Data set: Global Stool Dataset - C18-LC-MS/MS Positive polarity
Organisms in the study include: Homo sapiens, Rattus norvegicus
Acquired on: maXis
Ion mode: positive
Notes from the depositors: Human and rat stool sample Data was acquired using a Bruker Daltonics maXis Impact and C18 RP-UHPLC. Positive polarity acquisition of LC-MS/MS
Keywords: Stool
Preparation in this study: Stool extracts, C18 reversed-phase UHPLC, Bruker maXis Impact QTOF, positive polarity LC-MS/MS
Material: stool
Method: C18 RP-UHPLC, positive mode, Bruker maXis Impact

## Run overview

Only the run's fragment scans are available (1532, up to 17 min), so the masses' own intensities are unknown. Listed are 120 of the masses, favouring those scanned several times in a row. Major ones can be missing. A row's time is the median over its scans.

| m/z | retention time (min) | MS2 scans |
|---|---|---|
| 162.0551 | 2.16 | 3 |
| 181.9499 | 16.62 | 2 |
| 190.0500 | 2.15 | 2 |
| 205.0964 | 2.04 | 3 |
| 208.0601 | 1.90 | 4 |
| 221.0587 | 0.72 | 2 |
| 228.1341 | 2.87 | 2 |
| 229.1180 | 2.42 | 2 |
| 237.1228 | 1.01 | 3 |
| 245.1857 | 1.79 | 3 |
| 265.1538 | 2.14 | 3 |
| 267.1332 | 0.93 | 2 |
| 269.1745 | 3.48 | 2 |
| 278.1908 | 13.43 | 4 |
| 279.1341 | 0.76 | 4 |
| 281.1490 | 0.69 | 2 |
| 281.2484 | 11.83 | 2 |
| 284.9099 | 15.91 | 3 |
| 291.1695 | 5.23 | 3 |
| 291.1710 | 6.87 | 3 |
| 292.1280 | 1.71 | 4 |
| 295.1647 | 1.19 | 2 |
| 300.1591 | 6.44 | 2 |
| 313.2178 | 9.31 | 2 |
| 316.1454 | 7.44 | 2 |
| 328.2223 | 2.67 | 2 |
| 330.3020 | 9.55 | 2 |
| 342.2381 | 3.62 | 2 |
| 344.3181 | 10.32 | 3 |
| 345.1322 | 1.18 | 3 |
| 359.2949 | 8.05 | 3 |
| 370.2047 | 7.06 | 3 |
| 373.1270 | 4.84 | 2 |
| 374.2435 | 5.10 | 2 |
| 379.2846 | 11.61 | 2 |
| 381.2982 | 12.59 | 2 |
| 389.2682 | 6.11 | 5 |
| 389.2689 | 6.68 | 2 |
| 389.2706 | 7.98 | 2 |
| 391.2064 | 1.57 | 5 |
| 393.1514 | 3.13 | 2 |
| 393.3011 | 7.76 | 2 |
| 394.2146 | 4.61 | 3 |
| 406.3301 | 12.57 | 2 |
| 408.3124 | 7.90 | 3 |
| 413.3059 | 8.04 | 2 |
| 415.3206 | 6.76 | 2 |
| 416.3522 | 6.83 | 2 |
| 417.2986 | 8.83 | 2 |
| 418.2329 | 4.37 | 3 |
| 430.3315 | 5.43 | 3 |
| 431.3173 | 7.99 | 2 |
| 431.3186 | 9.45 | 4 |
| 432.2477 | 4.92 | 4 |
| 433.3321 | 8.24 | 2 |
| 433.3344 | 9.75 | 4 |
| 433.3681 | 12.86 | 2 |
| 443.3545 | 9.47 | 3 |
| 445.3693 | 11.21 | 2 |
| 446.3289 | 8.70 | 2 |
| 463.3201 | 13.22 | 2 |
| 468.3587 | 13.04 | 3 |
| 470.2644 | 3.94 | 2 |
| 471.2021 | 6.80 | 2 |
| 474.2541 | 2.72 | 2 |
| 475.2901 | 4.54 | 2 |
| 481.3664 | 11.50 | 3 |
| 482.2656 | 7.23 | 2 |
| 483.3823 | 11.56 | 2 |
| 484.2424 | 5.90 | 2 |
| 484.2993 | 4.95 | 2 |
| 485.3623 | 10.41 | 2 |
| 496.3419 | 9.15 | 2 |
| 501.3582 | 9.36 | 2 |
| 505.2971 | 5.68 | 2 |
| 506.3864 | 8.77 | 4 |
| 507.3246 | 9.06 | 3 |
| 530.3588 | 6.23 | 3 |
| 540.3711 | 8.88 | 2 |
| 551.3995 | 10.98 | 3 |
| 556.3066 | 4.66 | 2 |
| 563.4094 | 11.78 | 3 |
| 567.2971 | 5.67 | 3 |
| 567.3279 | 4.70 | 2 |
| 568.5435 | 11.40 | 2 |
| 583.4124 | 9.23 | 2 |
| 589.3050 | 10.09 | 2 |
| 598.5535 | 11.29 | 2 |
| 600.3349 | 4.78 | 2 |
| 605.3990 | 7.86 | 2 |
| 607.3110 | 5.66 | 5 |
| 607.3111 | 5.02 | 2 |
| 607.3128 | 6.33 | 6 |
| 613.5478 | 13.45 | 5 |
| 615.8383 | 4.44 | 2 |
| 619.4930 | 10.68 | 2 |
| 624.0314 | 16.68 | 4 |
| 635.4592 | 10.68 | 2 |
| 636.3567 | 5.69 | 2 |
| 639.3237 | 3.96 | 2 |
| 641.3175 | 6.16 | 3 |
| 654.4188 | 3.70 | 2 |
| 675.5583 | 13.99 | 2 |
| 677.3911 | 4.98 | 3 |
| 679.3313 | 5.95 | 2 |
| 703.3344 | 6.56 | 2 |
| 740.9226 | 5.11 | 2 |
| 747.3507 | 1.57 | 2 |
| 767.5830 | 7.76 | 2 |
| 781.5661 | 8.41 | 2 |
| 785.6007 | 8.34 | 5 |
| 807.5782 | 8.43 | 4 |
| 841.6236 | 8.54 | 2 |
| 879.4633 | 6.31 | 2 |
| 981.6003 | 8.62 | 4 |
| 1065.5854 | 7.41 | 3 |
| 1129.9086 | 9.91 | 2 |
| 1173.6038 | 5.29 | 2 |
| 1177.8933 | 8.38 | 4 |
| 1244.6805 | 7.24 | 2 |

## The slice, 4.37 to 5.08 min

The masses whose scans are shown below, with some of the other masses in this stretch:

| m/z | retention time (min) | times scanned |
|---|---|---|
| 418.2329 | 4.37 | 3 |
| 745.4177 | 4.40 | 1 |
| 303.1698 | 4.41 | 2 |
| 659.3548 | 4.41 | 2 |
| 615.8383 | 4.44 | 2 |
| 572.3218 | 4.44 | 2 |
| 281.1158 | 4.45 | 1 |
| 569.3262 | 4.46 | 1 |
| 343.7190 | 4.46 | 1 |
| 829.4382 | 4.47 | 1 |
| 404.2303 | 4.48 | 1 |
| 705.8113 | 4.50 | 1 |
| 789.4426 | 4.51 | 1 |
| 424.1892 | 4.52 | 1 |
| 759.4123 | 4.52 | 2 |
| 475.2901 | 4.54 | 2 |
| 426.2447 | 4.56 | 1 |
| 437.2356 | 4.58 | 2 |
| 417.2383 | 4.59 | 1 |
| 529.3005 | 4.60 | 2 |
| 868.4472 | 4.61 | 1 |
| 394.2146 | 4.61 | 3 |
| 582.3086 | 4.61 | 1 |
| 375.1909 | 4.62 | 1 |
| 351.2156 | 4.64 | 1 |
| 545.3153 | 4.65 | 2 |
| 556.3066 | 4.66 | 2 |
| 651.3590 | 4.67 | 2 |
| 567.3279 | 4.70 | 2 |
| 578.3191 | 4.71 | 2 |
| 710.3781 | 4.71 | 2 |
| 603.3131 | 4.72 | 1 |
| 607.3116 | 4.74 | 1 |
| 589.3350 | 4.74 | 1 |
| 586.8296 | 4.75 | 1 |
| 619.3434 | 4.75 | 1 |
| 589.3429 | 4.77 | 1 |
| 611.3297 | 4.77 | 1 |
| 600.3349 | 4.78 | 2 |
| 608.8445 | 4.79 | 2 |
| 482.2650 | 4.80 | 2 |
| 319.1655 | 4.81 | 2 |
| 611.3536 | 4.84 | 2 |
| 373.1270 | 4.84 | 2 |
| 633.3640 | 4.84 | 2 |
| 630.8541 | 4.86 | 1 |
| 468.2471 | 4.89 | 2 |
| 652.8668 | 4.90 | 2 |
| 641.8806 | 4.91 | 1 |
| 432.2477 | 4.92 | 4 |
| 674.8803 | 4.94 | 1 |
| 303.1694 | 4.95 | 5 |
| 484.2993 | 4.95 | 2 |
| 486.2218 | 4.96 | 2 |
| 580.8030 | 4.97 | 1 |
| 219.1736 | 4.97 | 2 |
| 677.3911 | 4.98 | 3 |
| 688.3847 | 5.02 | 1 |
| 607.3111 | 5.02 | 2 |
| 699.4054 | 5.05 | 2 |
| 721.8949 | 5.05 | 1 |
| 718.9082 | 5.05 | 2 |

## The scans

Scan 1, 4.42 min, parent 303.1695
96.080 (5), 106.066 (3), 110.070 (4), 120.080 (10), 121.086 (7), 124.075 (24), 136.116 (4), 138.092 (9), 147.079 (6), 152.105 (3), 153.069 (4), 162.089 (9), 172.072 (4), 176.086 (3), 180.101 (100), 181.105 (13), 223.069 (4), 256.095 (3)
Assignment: C17H23N2O3+; most likely C17H22N2O3 as [M+H]+. No structure assigned. A better scan would help confirm this. Estimated probability 0.71.
Assigned peaks: 96.080: C6H10N+; 120.080: C8H10N+; 121.086: C5H13O3+; 124.075: C7H10NO+; 138.092: C8H12NO+; 180.101: C10H14NO2+

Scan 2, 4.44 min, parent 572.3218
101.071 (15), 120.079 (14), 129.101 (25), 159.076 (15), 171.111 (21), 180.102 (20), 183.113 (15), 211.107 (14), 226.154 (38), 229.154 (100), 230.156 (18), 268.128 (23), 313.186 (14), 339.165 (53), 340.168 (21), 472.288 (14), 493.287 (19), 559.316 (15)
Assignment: By mass alone: 101.071 C4H9N2O+.

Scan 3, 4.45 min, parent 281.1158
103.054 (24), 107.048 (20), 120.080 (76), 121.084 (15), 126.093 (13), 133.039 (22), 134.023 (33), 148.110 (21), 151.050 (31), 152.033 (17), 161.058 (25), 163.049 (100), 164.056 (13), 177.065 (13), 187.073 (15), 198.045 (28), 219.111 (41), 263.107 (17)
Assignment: Candidate ion formulas, none certain: C13H17N2O5+, score 0.39.

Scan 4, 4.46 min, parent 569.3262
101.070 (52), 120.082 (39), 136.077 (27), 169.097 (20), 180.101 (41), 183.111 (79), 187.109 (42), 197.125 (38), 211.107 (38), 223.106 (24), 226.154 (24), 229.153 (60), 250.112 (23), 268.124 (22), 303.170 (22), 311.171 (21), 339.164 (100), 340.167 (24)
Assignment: C26H45N6O8+; most likely C26H44N6O8 as [M+H]+. No structure assigned. A better scan would help confirm this. Estimated probability 0.88.
Assigned peaks: 101.070: C4H9N2O+; 120.082: C8H10N+; 136.077: C8H10NO+; 169.097: C8H13N2O2+; 180.101: C10H14NO2+; 187.109: C8H15N2O3+; 197.125: C5H17N4O4+; 211.107: C10H15N2O3+; 226.154: C11H20N3O2+; 229.153: C11H21N2O3+; 250.112: C14H12N5+; 268.124: C7H18N5O6+

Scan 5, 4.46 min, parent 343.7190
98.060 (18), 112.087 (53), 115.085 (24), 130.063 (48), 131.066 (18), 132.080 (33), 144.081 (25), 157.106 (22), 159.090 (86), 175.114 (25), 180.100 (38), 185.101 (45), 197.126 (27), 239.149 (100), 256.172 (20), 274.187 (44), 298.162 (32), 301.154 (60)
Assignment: By mass alone: 115.085 C5H11N2O+.

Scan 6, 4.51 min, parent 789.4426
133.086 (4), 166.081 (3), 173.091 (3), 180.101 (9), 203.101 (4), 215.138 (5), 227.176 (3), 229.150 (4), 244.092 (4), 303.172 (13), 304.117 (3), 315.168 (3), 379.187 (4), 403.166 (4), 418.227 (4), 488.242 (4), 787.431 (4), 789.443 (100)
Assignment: [M+Na]+ of C34H70O18; best candidate, uncertain: HO-PEG17-OH, OCCOCCOCCOCCOCCOCCOCCOCCOCCOCCOCCOCCOCCOCCOCCOCCOCCO. This ion alone may not settle the call. Estimated probability 0.69.
Assigned peaks: 133.086: C6H13O3+; 315.168: C12H27O9+; 789.443: C34H70NaO18+ (precursor)

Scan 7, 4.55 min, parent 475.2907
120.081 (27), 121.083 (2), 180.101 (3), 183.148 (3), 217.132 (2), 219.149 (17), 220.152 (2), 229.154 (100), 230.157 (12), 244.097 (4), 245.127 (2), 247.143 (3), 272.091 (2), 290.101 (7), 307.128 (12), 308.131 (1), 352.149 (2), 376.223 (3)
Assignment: C25H39N4O5+; most likely C25H38N4O5 as [M+H]+. No structure assigned. Estimated probability 0.98.
Assigned peaks: 120.081: C8H10N+; 219.149: C13H19N2O+; 229.154: C11H21N2O3+; 290.101: C15H16NO5+; 307.128: C15H19N2O5+
Chance of each structure for C25H38N4O5 [M+H]+: 12% CCC(C)C(NC(=O)C1CCCN1C(=O)C(Cc1ccccc1)NC(=O)C(N)C(C)C)C(=O)O (in silico); 5% CC(C)CC(NC(=O)C1CCCN1C(=O)C(Cc1ccccc1)NC(=O)C(N)C(C)C)C(=O)O (in silico); 83% none of these

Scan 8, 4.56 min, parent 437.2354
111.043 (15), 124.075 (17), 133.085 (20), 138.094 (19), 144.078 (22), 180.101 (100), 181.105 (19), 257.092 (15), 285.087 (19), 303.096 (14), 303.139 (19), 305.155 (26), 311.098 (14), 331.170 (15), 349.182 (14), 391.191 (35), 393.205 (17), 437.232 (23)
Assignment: Mass differences fit C2H6O to 391.191.

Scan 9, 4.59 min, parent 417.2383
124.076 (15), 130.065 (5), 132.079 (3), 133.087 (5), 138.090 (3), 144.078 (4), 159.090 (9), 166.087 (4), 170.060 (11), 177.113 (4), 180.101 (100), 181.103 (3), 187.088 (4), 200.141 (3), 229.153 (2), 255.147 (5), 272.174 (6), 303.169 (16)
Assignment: Candidate ion formulas, none certain: C23H33N2O5+, score 0.13.

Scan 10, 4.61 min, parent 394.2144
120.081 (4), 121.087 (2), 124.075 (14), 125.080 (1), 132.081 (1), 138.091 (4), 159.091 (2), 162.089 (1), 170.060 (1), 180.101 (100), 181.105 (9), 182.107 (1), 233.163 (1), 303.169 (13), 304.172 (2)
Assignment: Candidate ion formulas, none certain: C20H32N3O3S+, score 0.08.

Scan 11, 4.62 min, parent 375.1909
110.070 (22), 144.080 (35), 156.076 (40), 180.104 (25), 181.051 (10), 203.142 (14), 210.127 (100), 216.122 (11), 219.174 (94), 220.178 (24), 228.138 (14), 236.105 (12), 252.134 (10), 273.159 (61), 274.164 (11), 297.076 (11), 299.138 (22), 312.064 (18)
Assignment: Ion formula probably C20H27N2O5+. A better scan would help confirm this. Estimated probability 0.73.
Assigned peaks: 144.080: C10H10N+; 180.104: C10H14NO2+; 181.051: C9H9O4+; 203.142: C14H19O+; 210.127: C15H16N+; 216.122: C10H18NO4+; 219.174: C15H23O+; 228.138: C15H18NO+; 273.159: C16H21N2O2+; 299.138: C17H19N2O3+ (C3H8O2 lost)

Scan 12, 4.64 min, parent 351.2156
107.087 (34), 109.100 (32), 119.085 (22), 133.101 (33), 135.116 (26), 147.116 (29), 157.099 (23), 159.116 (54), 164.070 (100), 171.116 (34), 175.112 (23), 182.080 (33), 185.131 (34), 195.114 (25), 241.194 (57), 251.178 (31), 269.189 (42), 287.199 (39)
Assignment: C20H31O5+; most likely C20H30O5 as [M+H]+. No structure assigned. Estimated probability 0.91.
Assigned peaks: 107.087: C8H11+; 109.100: C8H13+; 119.085: C9H11+; 133.101: C10H13+; 135.116: C10H15+; 147.116: C11H15+; 159.116: C12H15+; 171.116: C13H15+; 175.112: C12H15O+; 185.131: C14H17+; 241.194: C18H25+; 251.178: C19H23+; 269.189: C19H25O+; 287.199: C19H27O2+ (CH2O2 + H2O lost)

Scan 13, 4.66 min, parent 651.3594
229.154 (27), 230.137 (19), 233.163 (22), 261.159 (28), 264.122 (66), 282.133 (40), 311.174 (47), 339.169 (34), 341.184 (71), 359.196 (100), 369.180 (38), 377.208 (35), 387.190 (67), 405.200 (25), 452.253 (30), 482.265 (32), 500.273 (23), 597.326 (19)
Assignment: C32H51N4O10+; most likely C32H50N4O10 as [M+H]+. No structure assigned. Estimated probability 0.94.
Assigned peaks: 229.154: C11H21N2O3+; 230.137: C11H20NO4+; 261.159: C15H21N2O2+; 452.253: C20H38NO10+; 500.273: C27H38N3O6+; 597.326: C32H45N4O7+ (3 H2O lost)
Chance of each structure for C32H50N4O10 [M+H]+: 18% CC(C)CC(NC(=O)C(Cc1ccccc1)NCC(=O)C(O)C(O)C(O)CO)C(=O)NC(CC(C)C)C(=O)N1CCCC1C(=O)O (in silico); 82% none of these

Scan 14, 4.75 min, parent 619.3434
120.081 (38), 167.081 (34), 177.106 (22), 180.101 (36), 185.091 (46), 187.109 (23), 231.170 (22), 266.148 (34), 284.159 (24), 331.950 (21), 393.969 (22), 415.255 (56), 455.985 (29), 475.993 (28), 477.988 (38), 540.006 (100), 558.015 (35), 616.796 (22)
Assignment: Ion formula probably C30H47N6O8+. A better scan would help confirm this. Estimated probability 0.72.
Assigned peaks: 120.081: C8H10N+; 167.081: C8H11N2O2+; 180.101: C10H14NO2+; 185.091: C8H13N2O3+; 187.109: C8H15N2O3+; 231.170: C11H23N2O3+

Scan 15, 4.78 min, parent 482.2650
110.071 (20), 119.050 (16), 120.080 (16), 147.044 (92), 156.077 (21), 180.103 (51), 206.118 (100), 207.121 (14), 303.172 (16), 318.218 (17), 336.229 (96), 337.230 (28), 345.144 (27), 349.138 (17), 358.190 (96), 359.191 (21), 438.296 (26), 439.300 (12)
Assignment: Unassigned.

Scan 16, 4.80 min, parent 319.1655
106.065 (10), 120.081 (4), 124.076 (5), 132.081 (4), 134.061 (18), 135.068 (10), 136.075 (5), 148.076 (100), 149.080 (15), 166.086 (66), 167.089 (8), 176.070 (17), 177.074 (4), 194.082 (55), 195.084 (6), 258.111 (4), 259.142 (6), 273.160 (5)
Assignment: C17H23N2O4+; most likely C17H22N2O4 as [M+H]+. No structure assigned. Estimated probability 0.88.
Assigned peaks: 106.065: C7H8N+; 124.076: C7H10NO+; 132.081: C9H10N+; 134.061: C8H8NO+; 136.075: C8H10NO+; 148.076: C9H10NO+; 166.086: C9H12NO2+; 176.070: C10H10NO2+; 194.082: C10H12NO3+; 258.111: C15H16NO3+ (C2H7NO lost); 259.142: C15H19N2O2+ (C2H4O2 lost); 273.160: C16H21N2O2+ (CH2O2 lost)

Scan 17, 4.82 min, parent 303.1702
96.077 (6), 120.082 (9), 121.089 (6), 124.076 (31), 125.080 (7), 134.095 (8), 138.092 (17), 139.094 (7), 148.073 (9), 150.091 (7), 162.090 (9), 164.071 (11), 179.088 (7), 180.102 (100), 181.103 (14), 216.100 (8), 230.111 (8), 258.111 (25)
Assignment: C17H23N2O3+; most likely C17H22N2O3 as [M+H]+. No structure assigned. A better scan would help confirm this. Estimated probability 0.76.
Assigned peaks: 120.082: C8H10N+; 124.076: C7H10NO+; 138.092: C8H12NO+; 150.091: C9H12NO+; 162.090: C10H12NO+; 164.071: C9H10NO2+; 179.088: C14H11+; 180.102: C10H14NO2+; 216.100: C13H14NO2+ (C4H9NO lost); 258.111: C15H16NO3+ (C2H7N lost)

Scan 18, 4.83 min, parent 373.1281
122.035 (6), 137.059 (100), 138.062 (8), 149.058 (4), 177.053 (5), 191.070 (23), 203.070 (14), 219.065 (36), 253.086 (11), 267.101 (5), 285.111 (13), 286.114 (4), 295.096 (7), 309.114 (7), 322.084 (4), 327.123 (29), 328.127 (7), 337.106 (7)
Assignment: C20H21O7+; most likely C20H20O7 as [M+H]+. No structure assigned. Estimated probability 0.96.
Assigned peaks: 137.059: C8H9O2+; 177.053: C10H9O3+; 191.070: C11H11O3+; 203.070: C12H11O3+; 219.065: C12H11O4+; 253.086: C16H13O3+; 267.101: C17H15O3+; 285.111: C17H17O4+ (C3H4O3 lost); 295.096: C18H15O4+ (C2H6O3 lost); 309.114: C19H17O4+ (CH2O2 + H2O lost); 327.123: C19H19O5+ (CH2O2 lost); 337.106: C20H17O5+ (2 H2O lost)

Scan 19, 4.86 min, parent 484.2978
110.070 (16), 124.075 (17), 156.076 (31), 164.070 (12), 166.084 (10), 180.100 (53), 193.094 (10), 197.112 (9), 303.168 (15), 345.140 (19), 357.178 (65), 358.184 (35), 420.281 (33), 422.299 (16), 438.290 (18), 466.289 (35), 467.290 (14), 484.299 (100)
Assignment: Mass differences fit H2O to 466.289, CH2O2 to 438.290, CH2O2 + H2O to 420.281.

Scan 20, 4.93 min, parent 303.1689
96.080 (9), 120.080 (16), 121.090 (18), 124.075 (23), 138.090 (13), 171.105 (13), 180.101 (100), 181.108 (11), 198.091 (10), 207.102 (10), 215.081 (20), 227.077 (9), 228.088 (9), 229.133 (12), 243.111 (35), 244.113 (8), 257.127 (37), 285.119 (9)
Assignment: C17H23N2O3+; most likely C17H22N2O3 as [M+H]+. No structure assigned. A better scan would help confirm this. Estimated probability 0.72.
Assigned peaks: 96.080: C6H10N+; 120.080: C8H10N+; 124.075: C7H10NO+; 138.090: C8H12NO+; 180.101: C10H14NO2+; 198.091: C13H12NO+; 207.102: C12H15O3+ (C5H8N2 lost); 215.081: C12H11N2O2+ (C5H12O lost); 229.133: C14H17N2O+ (C3H6O2 lost); 243.111: C14H15N2O2+ (C3H8O lost); 257.127: C15H17N2O2+ (C2H6O lost)

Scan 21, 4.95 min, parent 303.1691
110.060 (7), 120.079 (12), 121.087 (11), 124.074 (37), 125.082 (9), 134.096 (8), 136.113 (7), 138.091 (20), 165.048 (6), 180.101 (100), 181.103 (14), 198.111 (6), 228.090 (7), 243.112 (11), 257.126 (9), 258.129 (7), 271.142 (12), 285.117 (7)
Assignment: C17H23N2O3+; most likely C17H22N2O3 as [M+H]+. No structure assigned. A better scan would help confirm this. Estimated probability 0.72.
Assigned peaks: 110.060: C6H8NO+; 120.079: C8H10N+; 121.087: C5H13O3+; 124.074: C7H10NO+; 134.096: C9H12N+; 136.113: C9H14N+; 138.091: C8H12NO+; 180.101: C10H14NO2+; 198.111: C10H16NO3+; 243.112: C14H15N2O2+ (C3H8O lost); 257.126: C15H17N2O2+ (C2H6O lost); 271.142: C16H19N2O2+ (CH4O lost)

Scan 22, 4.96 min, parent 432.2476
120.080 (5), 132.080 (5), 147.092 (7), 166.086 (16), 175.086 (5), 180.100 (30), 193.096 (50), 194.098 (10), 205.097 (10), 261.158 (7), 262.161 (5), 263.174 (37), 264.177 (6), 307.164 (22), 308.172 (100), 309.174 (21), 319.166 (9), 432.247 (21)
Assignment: Unknown.

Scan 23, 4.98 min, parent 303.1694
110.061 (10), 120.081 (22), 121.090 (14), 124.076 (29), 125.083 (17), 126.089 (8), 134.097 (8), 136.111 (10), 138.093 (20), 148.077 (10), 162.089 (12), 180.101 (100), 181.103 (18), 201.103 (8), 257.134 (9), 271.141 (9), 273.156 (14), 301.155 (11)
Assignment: Ion formula probably C17H23N2O3+. A better scan would help confirm this. Estimated probability 0.70.
Assigned peaks: 110.061: C6H8NO+; 120.081: C8H10N+; 124.076: C7H10NO+; 134.097: C9H12N+; 136.111: C9H14N+; 138.093: C8H12NO+; 148.077: C9H10NO+; 180.101: C10H14NO2+; 201.103: C12H13N2O+; 271.141: C16H19N2O2+ (CH4O lost)

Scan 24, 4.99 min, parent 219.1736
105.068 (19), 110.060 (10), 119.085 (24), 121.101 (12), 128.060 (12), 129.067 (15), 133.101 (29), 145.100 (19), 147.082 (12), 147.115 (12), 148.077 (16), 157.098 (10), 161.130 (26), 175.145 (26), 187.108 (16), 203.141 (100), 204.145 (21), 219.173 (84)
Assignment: [M+H-H2O]+ of C15H24O2; best candidate, uncertain: 3,5-Di-tert-butyl-4-hydroxybenzyl alcohol, CC(C)(C)c1cc(CO)cc(C(C)(C)C)c1O. A better scan would help confirm this. Estimated probability 0.61.
Assigned peaks: 105.068: C8H9+; 119.085: C9H11+; 121.101: C9H13+ (C6H10O lost); 133.101: C10H13+ (C5H10O lost); 145.100: C11H13+ (C4H10O lost); 147.082: C10H11O+ (C5H12 lost); 203.141: C14H19O+ (CH4 lost); 219.173: C15H23O+ (precursor)
Chance of each structure for C15H24O2 [M+H-H2O]+: 61% 3,5-Di-tert-butyl-4-hydroxybenzyl alcohol, CC(C)(C)c1cc(CO)cc(C(C)(C)C)c1O; 3% 2,6-di-tert-butyl-4-methoxyphenol, COc1cc(C(C)(C)C)c(O)c(C(C)(C)C)c1; 36% none of these

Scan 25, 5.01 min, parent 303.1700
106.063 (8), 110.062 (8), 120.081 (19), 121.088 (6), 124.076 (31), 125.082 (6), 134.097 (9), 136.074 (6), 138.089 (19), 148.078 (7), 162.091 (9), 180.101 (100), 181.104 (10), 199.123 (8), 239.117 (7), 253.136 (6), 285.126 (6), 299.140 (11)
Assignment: Ion formula probably C17H23N2O3+. A better scan would help confirm this. Estimated probability 0.76.
Assigned peaks: 110.062: C6H8NO+; 120.081: C8H10N+; 124.076: C7H10NO+; 134.097: C9H12N+; 136.074: C8H10NO+; 162.091: C10H12NO+; 180.101: C10H14NO2+; 199.123: C13H15N2+; 239.117: C15H15N2O+; 253.136: C16H17N2O+

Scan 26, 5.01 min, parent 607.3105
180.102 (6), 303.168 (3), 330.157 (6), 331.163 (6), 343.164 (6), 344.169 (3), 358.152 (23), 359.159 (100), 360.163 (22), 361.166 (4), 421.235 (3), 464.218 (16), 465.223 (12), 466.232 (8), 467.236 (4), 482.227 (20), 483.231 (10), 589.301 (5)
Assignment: C33H43N4O7+; most likely C33H42N4O7 as [M+H]+. No structure assigned. Estimated probability 0.92.
Assigned peaks: 180.102: C10H14NO2+; 466.232: C26H32N3O5+; 482.227: C26H32N3O6+; 483.231: C30H31N2O4+; 589.301: C33H41N4O6+ (H2O lost)

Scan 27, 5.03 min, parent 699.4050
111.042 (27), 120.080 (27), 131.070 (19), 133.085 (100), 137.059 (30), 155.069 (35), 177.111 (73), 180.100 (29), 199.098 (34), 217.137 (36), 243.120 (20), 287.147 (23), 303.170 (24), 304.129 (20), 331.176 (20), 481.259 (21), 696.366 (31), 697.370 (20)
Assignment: Candidate ion formulas, none certain: C40H60O8P+, score 0.15.

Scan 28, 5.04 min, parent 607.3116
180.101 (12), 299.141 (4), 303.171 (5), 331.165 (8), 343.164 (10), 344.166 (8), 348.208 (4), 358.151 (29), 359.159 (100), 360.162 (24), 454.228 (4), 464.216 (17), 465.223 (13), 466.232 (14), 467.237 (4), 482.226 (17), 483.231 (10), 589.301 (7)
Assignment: C33H43N4O7+; most likely C33H42N4O7 as [M+H]+. No structure assigned. Estimated probability 0.91.
Assigned peaks: 180.101: C10H14NO2+; 344.166: C23H22NO2+; 348.208: C22H26N3O+; 454.228: C26H32NO6+; 464.216: C26H30N3O5+; 482.226: C26H32N3O6+; 483.231: C30H31N2O4+; 589.301: C33H41N4O6+ (H2O lost)

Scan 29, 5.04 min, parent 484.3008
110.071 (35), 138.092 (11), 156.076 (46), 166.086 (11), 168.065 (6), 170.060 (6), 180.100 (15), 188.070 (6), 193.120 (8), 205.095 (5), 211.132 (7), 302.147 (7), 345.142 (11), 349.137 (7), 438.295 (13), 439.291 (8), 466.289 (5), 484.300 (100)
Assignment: Mass differences fit H2O to 466.289, CH2O2 to 438.295. Candidate ion formulas, none certain: C24H42N3O7+, score 0.25.

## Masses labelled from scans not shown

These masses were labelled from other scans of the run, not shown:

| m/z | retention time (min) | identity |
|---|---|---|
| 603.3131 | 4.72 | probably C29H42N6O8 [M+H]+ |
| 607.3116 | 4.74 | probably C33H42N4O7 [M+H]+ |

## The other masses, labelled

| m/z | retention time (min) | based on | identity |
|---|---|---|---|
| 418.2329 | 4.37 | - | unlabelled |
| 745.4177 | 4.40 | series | probably an ethoxylated polymer, one of a series 44.026 Da apart in neutral mass |
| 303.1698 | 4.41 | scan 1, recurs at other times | probably C17H22N2O3 [M+H]+ (perhaps background, or a peak's tail) |
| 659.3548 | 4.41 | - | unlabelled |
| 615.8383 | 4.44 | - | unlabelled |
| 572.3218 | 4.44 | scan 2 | unlabelled |
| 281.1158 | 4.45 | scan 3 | unlabelled |
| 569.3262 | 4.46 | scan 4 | probably C26H44N6O8 [M+H]+ |
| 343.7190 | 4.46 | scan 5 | unlabelled |
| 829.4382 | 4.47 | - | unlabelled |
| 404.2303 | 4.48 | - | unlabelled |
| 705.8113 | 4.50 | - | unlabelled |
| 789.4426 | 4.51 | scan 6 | tentatively HO-PEG17-OH, C34H70O18 [M+Na]+, usually a lab contaminant |
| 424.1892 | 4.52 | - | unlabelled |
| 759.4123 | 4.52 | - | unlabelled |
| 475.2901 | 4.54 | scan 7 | probably C25H38N4O5 [M+H]+ |
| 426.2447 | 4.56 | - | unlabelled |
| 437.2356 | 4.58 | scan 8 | unlabelled |
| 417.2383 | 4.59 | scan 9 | unlabelled |
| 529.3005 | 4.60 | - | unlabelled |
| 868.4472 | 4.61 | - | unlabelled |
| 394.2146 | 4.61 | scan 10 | unlabelled |
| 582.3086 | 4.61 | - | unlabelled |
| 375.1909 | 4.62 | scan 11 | tentatively C20H27N2O5+ |
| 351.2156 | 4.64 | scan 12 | probably C20H30O5 [M+H]+ |
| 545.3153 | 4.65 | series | probably an ethoxylated polymer, one of a series 44.026 Da apart in neutral mass |
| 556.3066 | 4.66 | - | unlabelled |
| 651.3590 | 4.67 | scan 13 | probably C32H50N4O10 [M+H]+ |
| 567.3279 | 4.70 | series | probably an ethoxylated polymer, one of a series 44.026 Da apart in neutral mass |
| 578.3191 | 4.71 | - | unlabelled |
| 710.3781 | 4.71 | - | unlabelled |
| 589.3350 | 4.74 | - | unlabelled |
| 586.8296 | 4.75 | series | probably an ethoxylated polymer, one of a series 44.026 Da apart in neutral mass |
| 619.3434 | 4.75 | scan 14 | tentatively C30H47N6O8+ |
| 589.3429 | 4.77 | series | probably an ethoxylated polymer, one of a series 44.026 Da apart in neutral mass |
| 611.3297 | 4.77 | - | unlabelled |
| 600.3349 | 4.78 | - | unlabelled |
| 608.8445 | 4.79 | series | probably an ethoxylated polymer, one of a series 44.026 Da apart in neutral mass |
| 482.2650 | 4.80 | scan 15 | unlabelled |
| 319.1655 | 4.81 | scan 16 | probably C17H22N2O4 [M+H]+ |
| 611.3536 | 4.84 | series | probably an ethoxylated polymer, one of a series 44.026 Da apart in neutral mass |
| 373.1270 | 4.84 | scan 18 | probably C20H20O7 [M+H]+ |
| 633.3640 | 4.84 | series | probably an ethoxylated polymer, one of a series 44.026 Da apart in neutral mass |
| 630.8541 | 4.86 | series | probably an ethoxylated polymer, one of a series 44.026 Da apart in neutral mass |
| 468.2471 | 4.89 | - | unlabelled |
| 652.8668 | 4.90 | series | probably an ethoxylated polymer, one of a series 44.026 Da apart in neutral mass |
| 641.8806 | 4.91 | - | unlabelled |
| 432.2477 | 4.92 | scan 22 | unlabelled |
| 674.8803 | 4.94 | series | probably an ethoxylated polymer, one of a series 44.026 Da apart in neutral mass |
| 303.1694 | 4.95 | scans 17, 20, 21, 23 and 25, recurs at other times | probably C17H22N2O3 [M+H]+ (perhaps background, or a peak's tail) |
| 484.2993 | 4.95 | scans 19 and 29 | unlabelled |
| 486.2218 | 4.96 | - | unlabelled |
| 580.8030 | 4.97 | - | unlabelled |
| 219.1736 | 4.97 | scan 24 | tentatively 3,5-Di-tert-butyl-4-hydroxybenzyl alcohol, C15H24O2 [M+H-H2O]+, usually a lab contaminant |
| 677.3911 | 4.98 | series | probably an ethoxylated polymer, one of a series 44.026 Da apart in neutral mass |
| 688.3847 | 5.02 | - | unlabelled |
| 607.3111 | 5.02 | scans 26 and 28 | probably C33H42N4O7 [M+H]+ |
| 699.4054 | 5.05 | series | probably an ethoxylated polymer, one of a series 44.026 Da apart in neutral mass |
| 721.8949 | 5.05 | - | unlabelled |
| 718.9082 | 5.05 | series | probably an ethoxylated polymer, one of a series 44.026 Da apart in neutral mass |